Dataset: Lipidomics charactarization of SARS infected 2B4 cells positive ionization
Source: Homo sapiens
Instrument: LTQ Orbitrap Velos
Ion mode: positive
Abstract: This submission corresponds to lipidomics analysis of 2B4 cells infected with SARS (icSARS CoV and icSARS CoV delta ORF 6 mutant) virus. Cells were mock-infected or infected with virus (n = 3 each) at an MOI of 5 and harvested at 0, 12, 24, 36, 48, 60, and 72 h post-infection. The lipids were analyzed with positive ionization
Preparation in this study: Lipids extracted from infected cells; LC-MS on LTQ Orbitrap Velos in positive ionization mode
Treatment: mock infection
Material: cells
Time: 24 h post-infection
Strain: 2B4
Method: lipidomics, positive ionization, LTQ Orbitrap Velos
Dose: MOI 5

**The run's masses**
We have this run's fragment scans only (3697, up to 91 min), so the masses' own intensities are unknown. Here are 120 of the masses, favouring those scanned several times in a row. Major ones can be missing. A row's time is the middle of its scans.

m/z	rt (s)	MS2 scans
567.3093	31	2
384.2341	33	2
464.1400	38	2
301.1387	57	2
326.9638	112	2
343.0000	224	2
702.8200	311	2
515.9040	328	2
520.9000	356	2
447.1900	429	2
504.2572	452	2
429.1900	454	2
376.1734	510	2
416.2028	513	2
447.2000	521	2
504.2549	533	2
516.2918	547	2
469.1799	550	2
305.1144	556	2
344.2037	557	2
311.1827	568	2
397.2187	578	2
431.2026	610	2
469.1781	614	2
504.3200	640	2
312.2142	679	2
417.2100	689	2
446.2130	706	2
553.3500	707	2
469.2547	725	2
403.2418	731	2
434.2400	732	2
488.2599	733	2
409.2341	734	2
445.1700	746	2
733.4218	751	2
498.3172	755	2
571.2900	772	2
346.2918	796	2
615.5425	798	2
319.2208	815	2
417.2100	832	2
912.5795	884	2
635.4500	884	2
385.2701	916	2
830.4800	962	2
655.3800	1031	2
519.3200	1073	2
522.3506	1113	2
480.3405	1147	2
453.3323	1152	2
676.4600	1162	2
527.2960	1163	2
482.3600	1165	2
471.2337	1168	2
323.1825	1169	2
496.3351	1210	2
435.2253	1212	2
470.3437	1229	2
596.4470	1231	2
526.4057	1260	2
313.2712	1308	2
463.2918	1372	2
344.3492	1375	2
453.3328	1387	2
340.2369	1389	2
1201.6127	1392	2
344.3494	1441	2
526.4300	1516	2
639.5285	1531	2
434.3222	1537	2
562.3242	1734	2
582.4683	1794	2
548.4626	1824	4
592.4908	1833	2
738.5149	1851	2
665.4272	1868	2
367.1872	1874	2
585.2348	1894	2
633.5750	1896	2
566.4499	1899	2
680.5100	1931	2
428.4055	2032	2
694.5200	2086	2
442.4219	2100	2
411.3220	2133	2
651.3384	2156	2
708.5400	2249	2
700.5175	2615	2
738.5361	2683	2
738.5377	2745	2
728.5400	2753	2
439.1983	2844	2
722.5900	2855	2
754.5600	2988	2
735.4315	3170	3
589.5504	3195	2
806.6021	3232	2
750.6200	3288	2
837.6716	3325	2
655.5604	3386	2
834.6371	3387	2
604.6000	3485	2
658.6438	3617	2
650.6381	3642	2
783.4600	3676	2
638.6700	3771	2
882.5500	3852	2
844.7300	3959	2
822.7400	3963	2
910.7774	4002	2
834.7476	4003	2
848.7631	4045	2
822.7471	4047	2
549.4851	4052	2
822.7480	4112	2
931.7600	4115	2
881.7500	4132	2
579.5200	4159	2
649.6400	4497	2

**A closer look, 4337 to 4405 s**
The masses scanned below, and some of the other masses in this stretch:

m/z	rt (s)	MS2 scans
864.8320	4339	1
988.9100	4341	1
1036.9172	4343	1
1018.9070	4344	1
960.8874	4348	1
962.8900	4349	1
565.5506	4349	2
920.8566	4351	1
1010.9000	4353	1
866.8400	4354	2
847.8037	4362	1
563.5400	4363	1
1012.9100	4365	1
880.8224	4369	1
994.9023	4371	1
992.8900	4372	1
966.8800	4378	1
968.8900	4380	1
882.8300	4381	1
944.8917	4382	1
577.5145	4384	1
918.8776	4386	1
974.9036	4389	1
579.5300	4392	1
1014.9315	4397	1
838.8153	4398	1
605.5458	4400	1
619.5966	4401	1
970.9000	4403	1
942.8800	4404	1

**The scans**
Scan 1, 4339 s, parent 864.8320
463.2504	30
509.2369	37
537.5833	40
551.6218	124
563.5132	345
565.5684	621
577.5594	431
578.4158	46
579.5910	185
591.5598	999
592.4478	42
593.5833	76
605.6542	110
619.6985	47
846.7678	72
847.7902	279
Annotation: Ion formula probably C55H110NO5+.

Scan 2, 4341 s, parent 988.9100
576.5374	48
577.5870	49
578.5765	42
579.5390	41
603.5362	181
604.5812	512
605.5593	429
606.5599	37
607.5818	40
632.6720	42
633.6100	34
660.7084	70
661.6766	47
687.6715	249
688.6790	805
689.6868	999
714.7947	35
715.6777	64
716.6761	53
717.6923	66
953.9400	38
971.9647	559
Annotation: Ion formula probably C63H120NO6+. The selected precursor is its M+2 isotope peak.

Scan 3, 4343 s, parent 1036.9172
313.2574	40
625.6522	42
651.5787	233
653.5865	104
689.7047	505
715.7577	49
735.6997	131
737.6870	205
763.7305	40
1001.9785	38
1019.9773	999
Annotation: Ion formula probably C67H122NO6+.

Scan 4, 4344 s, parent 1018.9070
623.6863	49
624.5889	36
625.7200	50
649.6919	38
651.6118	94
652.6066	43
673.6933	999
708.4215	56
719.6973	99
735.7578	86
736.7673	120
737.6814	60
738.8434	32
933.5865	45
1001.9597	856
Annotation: Ion formula probably C67H120NO5+. This ion alone may not settle the call.

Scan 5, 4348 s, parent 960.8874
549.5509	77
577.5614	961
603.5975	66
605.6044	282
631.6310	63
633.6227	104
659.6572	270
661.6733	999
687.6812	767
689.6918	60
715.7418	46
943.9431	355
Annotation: Ion formula probably C61H118NO6+. A better scan would help confirm this.

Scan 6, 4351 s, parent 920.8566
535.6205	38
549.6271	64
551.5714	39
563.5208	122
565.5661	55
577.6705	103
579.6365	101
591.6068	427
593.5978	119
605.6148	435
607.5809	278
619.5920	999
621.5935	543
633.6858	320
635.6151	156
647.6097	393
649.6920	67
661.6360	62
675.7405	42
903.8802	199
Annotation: Ion formula probably C58H114NO6+.

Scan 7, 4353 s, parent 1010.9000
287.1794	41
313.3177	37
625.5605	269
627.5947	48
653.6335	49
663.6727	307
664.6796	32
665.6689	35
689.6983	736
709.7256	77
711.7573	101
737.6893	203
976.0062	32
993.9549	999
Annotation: Ion formula probably C65H120NO6+. A better scan would help confirm this.
Fragment ions: m/z 663.6727 C48H87+

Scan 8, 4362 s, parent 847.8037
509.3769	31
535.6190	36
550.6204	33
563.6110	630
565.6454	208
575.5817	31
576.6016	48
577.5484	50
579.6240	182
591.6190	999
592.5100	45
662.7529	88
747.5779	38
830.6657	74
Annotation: Ion formula probably C55H107O5+. A better scan would help confirm this.

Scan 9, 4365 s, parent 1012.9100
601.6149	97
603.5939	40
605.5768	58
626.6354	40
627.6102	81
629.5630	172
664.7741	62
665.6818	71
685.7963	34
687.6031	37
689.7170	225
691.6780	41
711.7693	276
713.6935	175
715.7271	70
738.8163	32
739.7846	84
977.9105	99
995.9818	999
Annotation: Ion formula probably C65H120NO6+. The selected precursor is its M+2 isotope peak.

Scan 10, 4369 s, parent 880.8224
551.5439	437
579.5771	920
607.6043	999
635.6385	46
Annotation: Ion formula probably C55H110NO6+.

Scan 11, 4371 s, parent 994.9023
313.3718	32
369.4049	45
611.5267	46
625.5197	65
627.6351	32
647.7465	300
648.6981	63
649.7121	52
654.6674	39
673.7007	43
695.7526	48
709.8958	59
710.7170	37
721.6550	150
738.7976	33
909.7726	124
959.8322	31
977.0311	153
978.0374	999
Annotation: Ion formula probably C65H118NO5+. The selected precursor is its M+2 isotope peak.

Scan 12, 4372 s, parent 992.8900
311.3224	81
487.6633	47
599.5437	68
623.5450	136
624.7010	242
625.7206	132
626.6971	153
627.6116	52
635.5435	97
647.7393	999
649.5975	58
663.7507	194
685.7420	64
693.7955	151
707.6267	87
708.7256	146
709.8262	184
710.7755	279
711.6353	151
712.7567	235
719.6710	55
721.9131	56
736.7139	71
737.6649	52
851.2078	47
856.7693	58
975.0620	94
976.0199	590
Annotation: Ion formula probably C65H118NO5+. A better scan would help confirm this.

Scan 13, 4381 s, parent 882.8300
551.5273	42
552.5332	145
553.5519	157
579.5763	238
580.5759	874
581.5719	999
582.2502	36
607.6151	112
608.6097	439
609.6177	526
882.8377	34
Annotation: Ion formula probably C55H110NO6+. The selected precursor is its M+2 isotope peak.

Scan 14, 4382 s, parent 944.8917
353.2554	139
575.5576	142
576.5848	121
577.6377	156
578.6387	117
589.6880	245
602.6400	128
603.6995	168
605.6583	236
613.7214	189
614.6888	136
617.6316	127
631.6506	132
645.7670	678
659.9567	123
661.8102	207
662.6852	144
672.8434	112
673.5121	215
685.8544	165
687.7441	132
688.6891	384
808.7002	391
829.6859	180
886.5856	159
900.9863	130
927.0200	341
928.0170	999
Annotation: Ion formula probably C61H118NO5+. A better scan would help confirm this.

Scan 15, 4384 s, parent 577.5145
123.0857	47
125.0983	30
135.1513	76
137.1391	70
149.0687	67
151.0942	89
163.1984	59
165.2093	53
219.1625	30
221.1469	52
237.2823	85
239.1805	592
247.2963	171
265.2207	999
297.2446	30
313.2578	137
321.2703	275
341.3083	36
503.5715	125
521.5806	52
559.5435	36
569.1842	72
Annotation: Ion formula probably C37H69O4+. A better scan would help confirm this.

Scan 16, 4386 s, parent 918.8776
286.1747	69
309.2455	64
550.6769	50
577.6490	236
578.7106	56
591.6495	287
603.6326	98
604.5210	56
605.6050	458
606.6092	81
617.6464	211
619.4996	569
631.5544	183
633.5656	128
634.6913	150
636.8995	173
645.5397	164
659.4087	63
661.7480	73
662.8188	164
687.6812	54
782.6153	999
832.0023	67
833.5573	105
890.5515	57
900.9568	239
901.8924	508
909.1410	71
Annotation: Ion formula probably C59H116NO5+.

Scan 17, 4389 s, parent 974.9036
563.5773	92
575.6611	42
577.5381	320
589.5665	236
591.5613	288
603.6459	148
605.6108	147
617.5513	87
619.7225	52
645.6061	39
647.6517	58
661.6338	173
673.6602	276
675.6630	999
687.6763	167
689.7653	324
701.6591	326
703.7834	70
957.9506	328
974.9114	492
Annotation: Ion formula probably C62H120NO6+.

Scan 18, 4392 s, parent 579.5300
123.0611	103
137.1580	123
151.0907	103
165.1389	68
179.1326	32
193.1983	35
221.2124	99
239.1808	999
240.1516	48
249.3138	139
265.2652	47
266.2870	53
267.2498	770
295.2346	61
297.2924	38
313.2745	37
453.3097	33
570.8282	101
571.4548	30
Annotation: Ion formula probably C37H71O4+. A better scan would help confirm this.

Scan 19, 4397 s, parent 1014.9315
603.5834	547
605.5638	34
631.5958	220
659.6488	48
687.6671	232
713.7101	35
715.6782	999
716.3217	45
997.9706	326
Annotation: Ion formula probably C65H124NO6+. A better scan would help confirm this.
Fragment ions: m/z 631.5958 C42H79O3+

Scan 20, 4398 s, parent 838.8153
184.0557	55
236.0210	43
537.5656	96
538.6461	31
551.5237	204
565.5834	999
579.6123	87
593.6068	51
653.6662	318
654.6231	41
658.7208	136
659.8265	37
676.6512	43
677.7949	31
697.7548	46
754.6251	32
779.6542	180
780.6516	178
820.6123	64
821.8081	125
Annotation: Ion formula probably C53H108NO5+. A better scan would help confirm this.

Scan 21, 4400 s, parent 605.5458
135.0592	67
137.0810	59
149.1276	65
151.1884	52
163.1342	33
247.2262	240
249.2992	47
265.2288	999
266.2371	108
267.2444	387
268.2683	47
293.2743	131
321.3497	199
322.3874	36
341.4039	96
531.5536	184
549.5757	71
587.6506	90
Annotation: Ion formula probably C39H73O4+.

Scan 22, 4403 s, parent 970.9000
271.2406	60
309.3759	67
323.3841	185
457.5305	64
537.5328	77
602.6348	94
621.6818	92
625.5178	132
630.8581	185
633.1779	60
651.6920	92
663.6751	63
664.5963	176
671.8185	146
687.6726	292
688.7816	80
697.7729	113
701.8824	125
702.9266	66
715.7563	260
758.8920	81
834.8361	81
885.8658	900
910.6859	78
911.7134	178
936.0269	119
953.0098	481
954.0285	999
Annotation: Ion formula probably C63H118NO5+. The selected precursor is its M+2 isotope peak.

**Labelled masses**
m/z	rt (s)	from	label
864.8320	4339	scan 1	tentatively C55H110NO5+
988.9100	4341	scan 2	perhaps an isotope peak of C63H120NO6+
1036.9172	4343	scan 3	tentatively C67H122NO6+
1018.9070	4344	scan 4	tentatively C67H120NO5+
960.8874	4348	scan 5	tentatively C61H118NO6+
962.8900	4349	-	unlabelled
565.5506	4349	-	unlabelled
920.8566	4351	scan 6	tentatively C58H114NO6+
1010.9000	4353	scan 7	tentatively C65H120NO6+
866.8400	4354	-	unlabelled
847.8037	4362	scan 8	tentatively C55H107O5+
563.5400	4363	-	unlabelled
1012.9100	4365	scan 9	perhaps an isotope peak of C65H120NO6+
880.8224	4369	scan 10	tentatively C55H110NO6+
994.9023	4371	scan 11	perhaps an isotope peak of C65H118NO5+
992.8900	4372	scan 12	tentatively C65H118NO5+
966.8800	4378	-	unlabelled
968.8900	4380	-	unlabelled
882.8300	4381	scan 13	perhaps an isotope peak of C55H110NO6+
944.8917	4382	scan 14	tentatively C61H118NO5+
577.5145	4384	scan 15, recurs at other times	tentatively C37H69O4+ (perhaps background, or a peak's tail)
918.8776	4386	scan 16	tentatively C59H116NO5+
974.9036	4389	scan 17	tentatively C62H120NO6+
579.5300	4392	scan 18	tentatively C37H71O4+
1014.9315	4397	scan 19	tentatively C65H124NO6+
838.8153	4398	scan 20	tentatively C53H108NO5+
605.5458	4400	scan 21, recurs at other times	tentatively C39H73O4+ (perhaps background, or a peak's tail)
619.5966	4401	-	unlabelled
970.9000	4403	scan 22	perhaps an isotope peak of C63H118NO5+
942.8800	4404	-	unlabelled